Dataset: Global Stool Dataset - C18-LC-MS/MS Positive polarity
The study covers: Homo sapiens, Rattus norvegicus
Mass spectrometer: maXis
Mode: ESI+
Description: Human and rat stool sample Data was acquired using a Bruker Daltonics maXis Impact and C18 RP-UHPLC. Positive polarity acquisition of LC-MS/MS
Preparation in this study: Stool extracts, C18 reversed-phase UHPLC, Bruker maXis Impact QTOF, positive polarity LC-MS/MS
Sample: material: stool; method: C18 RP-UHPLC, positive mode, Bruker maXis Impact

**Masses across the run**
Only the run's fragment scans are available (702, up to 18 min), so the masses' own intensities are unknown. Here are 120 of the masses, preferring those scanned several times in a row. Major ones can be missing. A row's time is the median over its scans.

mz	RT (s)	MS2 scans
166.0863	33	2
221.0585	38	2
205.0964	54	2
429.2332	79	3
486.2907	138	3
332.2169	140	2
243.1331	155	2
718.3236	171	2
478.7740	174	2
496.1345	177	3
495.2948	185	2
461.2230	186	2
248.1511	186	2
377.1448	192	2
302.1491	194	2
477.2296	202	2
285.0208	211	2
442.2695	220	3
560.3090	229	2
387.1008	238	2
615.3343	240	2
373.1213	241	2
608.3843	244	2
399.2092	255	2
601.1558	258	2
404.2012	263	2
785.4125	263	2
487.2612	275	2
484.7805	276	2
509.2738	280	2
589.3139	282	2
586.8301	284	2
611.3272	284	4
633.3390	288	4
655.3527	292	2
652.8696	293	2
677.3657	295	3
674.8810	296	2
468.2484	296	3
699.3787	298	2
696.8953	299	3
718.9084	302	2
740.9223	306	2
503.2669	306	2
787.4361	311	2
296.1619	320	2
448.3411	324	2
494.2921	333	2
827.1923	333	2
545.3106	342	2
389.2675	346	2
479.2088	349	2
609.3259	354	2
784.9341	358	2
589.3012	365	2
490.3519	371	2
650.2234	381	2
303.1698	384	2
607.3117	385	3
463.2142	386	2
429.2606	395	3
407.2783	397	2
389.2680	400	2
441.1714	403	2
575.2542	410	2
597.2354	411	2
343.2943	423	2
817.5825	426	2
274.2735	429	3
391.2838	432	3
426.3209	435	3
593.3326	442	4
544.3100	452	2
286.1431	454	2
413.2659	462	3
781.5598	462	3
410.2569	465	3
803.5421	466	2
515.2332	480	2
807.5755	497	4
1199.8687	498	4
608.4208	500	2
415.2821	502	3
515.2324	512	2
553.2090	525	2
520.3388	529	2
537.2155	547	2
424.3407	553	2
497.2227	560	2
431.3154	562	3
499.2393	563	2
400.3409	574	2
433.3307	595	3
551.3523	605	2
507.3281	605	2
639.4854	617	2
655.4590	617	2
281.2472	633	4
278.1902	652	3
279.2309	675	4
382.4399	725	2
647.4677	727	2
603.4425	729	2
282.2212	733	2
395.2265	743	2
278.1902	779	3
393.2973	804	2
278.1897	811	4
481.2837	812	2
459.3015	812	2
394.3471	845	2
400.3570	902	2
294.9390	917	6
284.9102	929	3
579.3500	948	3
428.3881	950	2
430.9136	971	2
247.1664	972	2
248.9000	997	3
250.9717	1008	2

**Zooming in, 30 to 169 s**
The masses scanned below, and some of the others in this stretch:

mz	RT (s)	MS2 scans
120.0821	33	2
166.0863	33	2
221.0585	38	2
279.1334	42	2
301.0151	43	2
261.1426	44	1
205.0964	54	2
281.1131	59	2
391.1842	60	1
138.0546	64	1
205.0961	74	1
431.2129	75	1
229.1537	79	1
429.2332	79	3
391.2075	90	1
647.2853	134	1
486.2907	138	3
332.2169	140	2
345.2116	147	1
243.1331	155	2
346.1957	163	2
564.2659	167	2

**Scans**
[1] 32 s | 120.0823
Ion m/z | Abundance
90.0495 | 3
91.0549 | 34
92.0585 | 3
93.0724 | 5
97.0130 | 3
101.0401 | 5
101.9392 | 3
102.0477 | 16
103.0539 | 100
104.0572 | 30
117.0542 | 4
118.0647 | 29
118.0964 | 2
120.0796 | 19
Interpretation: Fragments with one fitting formula: 118.0647 C8H8N+, 103.0539 C8H7+, 91.0549 C7H7+. Often a marker: 91.0549 (benzyl or tropylium); isomers are possible. Formula: undetermined. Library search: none.

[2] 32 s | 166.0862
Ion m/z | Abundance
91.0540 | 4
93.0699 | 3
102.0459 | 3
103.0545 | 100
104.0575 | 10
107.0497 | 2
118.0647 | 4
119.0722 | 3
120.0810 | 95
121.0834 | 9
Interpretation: Tentatively Phenylalanine, NC(Cc1ccccc1)C(=O)O (C9H11NO2, [M+H]+). Estimated probability 0.67.
Fragment ions: 120.0810 = C8H10N+; 103.0545 = C8H7+
Candidates for C9H11NO2 [M+H]+, with the chance of each: Phenylalanine, NC(Cc1ccccc1)C(=O)O 67%; something else 33%

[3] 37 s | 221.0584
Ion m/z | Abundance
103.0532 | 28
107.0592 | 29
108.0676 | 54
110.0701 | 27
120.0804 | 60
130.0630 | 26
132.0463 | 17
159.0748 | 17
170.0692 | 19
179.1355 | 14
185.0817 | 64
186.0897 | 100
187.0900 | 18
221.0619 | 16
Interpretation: Likely formula C10H9ClN4 ([M+H]+, ion C10H10ClN4+). Estimated probability 0.78.
Fragment ions: 186.0897 = C10H10N4+•; 185.0817 = C10H9N4+; 120.0804 = C8H10N+; 110.0701 = C5H8N3+; 108.0676 = C6H8N2+•; 107.0592 = C6H7N2+; 103.0532 = C8H7+

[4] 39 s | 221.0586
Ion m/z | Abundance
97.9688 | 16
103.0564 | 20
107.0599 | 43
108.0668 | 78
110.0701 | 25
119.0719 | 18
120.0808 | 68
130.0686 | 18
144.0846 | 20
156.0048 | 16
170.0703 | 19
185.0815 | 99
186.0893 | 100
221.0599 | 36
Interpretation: Best ion formula, uncertain: C10H10ClN4+.

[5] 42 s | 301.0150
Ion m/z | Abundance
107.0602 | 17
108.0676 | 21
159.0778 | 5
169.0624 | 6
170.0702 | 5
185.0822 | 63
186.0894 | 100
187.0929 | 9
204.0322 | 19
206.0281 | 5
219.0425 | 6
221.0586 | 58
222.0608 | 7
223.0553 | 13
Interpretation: Neutral losses: SO3 to 221.0586. Ranked ion formulas (unconfirmed): C10H10ClN4O3S+, score 0.21. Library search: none.

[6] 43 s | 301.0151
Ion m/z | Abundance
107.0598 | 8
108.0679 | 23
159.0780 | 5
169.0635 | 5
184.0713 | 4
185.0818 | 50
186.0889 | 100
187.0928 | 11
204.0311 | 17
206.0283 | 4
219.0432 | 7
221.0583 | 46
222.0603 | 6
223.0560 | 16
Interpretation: Neutral losses: SO3 to 221.0583. Ranked ion formulas (unconfirmed): C10H10ClN4O3S+, score 0.19. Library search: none.

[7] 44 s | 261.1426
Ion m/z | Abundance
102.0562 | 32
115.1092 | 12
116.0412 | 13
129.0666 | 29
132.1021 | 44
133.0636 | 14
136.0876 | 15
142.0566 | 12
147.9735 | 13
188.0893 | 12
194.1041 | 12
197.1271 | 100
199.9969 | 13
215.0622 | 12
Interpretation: Best ion formula, uncertain: C11H21N2O5+. This scan alone may not settle the call.

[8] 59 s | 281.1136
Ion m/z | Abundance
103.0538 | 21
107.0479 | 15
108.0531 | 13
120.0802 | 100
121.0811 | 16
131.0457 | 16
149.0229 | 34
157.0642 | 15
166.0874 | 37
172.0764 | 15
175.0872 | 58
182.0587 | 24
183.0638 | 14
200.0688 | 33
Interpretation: Tentatively Asp-Phe, NC(CC(=O)O)C(=O)NC(Cc1ccccc1)C(=O)O or a related isomer (C13H16N2O5, [M+H]+). Estimated probability 0.58.
Fragment ions: 200.0688 = C12H10NO2+; 183.0638 = C9H11O4+; 182.0587 = C12H8NO+; 157.0642 = C11H9O+; 149.0229 = C8H5O3+; 120.0802 = C8H10N+; 107.0479 = C7H7O+; 103.0538 = C8H7+

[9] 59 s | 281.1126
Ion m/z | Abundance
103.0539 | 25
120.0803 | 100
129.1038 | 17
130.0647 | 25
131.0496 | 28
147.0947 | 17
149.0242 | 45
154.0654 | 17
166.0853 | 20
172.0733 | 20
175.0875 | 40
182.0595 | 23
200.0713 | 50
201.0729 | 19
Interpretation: Tentatively Asp-Phe, NC(CC(=O)O)C(=O)NC(Cc1ccccc1)C(=O)O or a related isomer (C13H16N2O5, [M+H]+).

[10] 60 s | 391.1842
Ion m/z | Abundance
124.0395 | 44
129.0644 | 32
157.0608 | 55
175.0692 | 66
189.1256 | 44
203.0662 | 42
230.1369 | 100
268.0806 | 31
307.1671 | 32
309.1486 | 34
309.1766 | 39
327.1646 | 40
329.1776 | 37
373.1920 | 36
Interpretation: Best ion formula, uncertain: C15H27N4O8+. This scan alone may not settle the call. Estimated probability 0.53.
Fragment ions: 327.1646 = C14H23N4O5+; 309.1766 = C11H25N4O6+; 268.0806 = C12H14NO6+; 230.1369 = C11H20NO4+; 203.0662 = C7H11N2O5+; 157.0608 = C6H9N2O3+; 129.0644 = C5H9N2O2+; 124.0395 = C6H6NO2+

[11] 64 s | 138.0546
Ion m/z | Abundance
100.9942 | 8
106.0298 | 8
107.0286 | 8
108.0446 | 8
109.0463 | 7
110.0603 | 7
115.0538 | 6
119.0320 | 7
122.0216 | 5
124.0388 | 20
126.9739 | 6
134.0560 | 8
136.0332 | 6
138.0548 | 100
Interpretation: The ion is C7H8NO2+.

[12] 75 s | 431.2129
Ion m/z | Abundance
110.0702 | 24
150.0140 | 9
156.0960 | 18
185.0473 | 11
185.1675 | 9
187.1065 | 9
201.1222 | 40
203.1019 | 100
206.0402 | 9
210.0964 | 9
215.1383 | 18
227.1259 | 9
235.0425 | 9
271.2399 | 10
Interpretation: Likely formula C18H30N4O8 ([M+H]+, ion C18H31N4O8+). Estimated probability 0.82.
Fragment ions: 215.1383 = C10H19N2O3+; 210.0964 = C7H16NO6+; 206.0402 = C5H8N3O6+; 203.1019 = C8H15N2O4+; 201.1222 = C9H17N2O3+; 187.1065 = C8H15N2O3+; 185.0473 = C11H7NO2+•; 110.0702 = C5H8N3+

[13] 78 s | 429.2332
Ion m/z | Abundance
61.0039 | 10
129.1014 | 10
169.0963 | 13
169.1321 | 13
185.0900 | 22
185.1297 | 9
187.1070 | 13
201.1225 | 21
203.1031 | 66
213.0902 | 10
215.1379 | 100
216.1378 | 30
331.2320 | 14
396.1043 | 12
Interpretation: Likely formula C19H32N4O7 ([M+H]+, ion C19H33N4O7+). Estimated probability 0.76.
Fragment ions: 331.2320 = C15H31N4O4+; 216.1378 = C14H18NO+; 215.1379 = C10H19N2O3+; 213.0902 = C14H13O2+; 203.1031 = C8H15N2O4+; 201.1225 = C9H17N2O3+; 187.1070 = C8H15N2O3+; 169.1321 = C9H17N2O+; 169.0963 = C8H13N2O2+; 129.1014 = C6H13N2O+
Candidates for C19H32N4O7 [M+H]+, with the chance of each: CC(C)C(NC(=O)C1CCCN1C(=O)C(NC(=O)C(N)CC(=O)O)C(C)C)C(=O)O (in silico) 10%; CC(C)C(N)C(=O)NC(CC(=O)O)C(=O)N1CCCC1C(=O)NC(C(=O)O)C(C)C (in silico) 3%; something else 87%

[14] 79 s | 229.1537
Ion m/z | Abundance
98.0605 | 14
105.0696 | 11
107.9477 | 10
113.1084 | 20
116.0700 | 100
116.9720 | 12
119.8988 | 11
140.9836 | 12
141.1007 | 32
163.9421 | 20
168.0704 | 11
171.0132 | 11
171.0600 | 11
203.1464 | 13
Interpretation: Best ion formula, uncertain: C11H21N2O3+. This scan alone may not settle the call. Much of the strong signal is not assigned to this ion.

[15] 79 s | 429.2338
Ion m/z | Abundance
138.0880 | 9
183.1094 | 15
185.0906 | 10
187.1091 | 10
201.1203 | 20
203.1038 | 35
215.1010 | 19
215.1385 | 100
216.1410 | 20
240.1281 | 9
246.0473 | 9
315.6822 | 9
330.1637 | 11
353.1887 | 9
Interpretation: Likely formula C19H32N4O7 ([M+H]+, ion C19H33N4O7+). Estimated probability 0.86.
Fragment ions: 330.1637 = C14H24N3O6+; 215.1385 = C10H19N2O3+; 215.1010 = C9H15N2O4+; 203.1038 = C11H13N3O+•; 187.1091 = C11H13N3+•; 185.0906 = C8H13N2O3+
Candidates for C19H32N4O7 [M+H]+, with the chance of each: CC(C)C(N)C(=O)NC(CC(=O)O)C(=O)N1CCCC1C(=O)NC(C(=O)O)C(C)C (in silico) 16%; something else 84%

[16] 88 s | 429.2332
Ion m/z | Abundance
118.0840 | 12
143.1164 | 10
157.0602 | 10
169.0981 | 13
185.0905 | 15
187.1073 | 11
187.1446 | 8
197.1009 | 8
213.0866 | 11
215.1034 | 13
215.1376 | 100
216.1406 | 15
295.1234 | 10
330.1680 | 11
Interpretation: Best ion formula, uncertain: C19H33N4O7+. Estimated probability 0.66.
Fragment ions: 295.1234 = C9H19N4O7+; 215.1376 = C10H19N2O3+; 215.1034 = C12H13N3O+•; 213.0866 = C9H13N2O4+; 197.1009 = C7H17O6+; 187.1446 = C9H19N2O2+; 187.1073 = C8H15N2O3+; 185.0905 = C8H13N2O3+; 157.0602 = C6H9N2O3+; 143.1164 = C7H15N2O+
Candidates for C19H32N4O7 [M+H]+, with the chance of each: CC(C)C(N)C(=O)NC(CC(=O)O)C(=O)N1CCCC1C(=O)NC(C(=O)O)C(C)C (in silico) 6%; CC(C)C(NC(=O)C1CCCN1C(=O)C(NC(=O)C(N)CC(=O)O)C(C)C)C(=O)O (in silico) 4%; something else 90%

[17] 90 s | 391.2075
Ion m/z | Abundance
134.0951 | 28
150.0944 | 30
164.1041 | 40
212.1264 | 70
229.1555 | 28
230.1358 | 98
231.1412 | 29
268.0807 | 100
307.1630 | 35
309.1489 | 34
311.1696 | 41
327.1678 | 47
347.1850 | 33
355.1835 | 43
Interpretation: The ion is C17H31N2O8+. This scan alone may not settle the call.

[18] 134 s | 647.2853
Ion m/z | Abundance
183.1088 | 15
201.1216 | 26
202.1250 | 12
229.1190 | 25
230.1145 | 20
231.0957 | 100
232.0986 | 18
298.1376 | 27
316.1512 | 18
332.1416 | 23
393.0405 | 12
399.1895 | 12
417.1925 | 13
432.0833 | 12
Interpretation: Best ion formula, uncertain: C26H43N6O13+. This scan alone may not settle the call. Estimated probability 0.52.
Fragment ions: 432.0833 = C13H16N6O11+•; 417.1925 = C12H29N6O10+; 399.1895 = C19H29NO8+•; 393.0405 = C12H13N2O13+; 229.1190 = C11H13N6+; 183.1088 = C4H15N4O4+

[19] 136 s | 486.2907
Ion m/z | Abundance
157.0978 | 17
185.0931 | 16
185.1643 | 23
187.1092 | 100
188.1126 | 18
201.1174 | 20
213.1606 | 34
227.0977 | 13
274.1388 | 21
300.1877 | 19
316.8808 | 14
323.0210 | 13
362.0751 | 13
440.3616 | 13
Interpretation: Best ion formula, uncertain: C22H40N5O7+.

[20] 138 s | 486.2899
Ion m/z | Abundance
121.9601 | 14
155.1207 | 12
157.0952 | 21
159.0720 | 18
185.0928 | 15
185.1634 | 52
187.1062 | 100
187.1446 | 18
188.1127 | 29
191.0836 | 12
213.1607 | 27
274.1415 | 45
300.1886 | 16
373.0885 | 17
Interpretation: Likely formula C22H39N5O7 ([M+H]+, ion C22H40N5O7+). Estimated probability 0.86. Class: Polypeptides. This scan alone may not settle the call.
Fragment ions: 300.1886 = C9H26N5O6+; 188.1127 = C6H14N5O2+; 187.1446 = C9H19N2O2+; 187.1062 = C8H15N2O3+; 185.1634 = C10H21N2O+
Candidates for C22H39N5O7 [M+H]+, with the chance of each: CC(C)CC(NC(=O)C(N)C(C)C)C(=O)NC(CO)C(=O)N1CCCC1C(=O)NC(C)C(=O)O 13%; something else 87%

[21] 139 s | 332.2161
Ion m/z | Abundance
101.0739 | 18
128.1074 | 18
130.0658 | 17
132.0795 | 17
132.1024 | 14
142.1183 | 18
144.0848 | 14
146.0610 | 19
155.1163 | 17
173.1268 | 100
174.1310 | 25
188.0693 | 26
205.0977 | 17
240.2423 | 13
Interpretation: The ion is C15H30N3O5+. This scan alone may not settle the call.

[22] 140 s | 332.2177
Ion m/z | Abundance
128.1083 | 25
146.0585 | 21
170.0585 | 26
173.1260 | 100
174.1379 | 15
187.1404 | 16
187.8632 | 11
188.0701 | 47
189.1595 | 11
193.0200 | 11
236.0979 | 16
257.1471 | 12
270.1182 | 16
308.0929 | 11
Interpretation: The ion is C15H30N3O5+. This scan alone may not settle the call. Much of the strong signal is not assigned to this ion.

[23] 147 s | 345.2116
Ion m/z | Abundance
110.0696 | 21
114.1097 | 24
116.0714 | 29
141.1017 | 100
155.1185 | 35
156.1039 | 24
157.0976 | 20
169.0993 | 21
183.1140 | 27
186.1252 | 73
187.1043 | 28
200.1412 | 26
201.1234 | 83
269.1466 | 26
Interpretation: Likely formula C15H28N4O5 ([M+H]+, ion C15H29N4O5+). This scan alone may not settle the call. Estimated probability 0.90.
Fragment ions: 201.1234 = C9H17N2O3+; 157.0976 = C7H13N2O2+; 141.1017 = C7H13N2O+
Candidates for C15H28N4O5 [M+H]+, with the chance of each: Asn-Val-Leu, CC(C)CC(NC(=O)C(NC(=O)C(N)CC(N)=O)C(C)C)C(=O)O 15%; Asn-Val-Ile, CCC(C)C(NC(=O)C(NC(=O)C(N)CC(N)=O)C(C)C)C(=O)O 4%; something else 81%

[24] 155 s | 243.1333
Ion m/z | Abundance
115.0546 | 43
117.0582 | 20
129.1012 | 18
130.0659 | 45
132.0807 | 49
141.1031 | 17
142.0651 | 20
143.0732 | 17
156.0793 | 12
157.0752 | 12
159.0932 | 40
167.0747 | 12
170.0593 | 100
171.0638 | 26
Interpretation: Formula: undetermined. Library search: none.

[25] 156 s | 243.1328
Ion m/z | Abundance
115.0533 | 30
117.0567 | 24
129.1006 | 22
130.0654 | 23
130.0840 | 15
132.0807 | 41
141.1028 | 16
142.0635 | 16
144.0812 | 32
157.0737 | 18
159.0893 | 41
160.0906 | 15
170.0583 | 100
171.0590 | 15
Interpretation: Formula: undetermined. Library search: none.

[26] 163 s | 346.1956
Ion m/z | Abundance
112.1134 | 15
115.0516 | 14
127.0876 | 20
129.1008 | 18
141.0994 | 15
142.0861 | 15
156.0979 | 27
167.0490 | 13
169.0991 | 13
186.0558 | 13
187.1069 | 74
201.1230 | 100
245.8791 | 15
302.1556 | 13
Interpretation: Best ion formula, uncertain: C15H28N3O6+. This scan alone may not settle the call.

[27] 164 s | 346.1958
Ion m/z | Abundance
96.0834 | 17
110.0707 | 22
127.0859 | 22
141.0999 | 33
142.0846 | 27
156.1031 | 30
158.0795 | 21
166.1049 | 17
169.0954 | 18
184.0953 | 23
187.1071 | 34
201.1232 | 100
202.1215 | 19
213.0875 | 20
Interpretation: Best ion formula, uncertain: C15H28N3O6+. This scan alone may not settle the call.

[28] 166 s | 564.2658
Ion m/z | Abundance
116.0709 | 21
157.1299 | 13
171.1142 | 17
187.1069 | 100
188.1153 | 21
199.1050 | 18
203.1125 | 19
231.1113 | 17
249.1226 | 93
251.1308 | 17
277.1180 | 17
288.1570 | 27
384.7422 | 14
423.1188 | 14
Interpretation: Likely formula C26H37N5O9 ([M+H]+, ion C26H38N5O9+). This scan alone may not settle the call. Estimated probability 0.86.
Fragment ions: 277.1180 = C14H17N2O4+; 251.1308 = C17H17NO+•; 249.1226 = C13H17N2O3+; 231.1113 = C13H15N2O2+; 203.1125 = C7H15N4O3+; 199.1050 = C7H13N5O2+•; 187.1069 = C8H15N2O3+; 116.0709 = C5H10NO2+
Candidates for C26H37N5O9 [M+H]+, with the chance of each: CC(NC(=O)C1CCCN1C(=O)C(NC(=O)C(Cc1ccccc1)NC(=O)C(N)CCC(=O)O)C(C)O)C(=O)O (in silico) 11%; something else 89%

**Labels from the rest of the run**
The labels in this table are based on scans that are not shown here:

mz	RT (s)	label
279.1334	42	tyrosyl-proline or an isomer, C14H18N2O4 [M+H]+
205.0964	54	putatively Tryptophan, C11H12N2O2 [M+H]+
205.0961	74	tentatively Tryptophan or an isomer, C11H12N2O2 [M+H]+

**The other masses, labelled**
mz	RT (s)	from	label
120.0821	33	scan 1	unknown
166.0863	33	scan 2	tentatively Phenylalanine, C9H11NO2 [M+H]+
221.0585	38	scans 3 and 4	probably C10H9ClN4 [M+H]+
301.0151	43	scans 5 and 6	unknown
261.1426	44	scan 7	tentatively C11H21N2O5+
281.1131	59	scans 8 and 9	tentatively Asp-Phe or an isomer, C13H16N2O5 [M+H]+
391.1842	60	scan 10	tentatively C15H27N4O8+
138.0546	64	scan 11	probably C7H8NO2+
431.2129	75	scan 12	probably C18H30N4O8 [M+H]+
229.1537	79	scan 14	tentatively C11H21N2O3+ (the spectrum may be mixed)
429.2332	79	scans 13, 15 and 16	probably C19H32N4O7 [M+H]+
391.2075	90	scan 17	probably C17H31N2O8+
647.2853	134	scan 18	tentatively C26H43N6O13+
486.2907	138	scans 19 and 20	probably C22H39N5O7 [M+H]+
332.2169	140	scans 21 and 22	probably C15H30N3O5+
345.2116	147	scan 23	probably C15H28N4O5 [M+H]+
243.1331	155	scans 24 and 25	unknown
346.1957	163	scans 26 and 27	tentatively C15H28N3O6+
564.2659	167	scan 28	probably C26H37N5O9 [M+H]+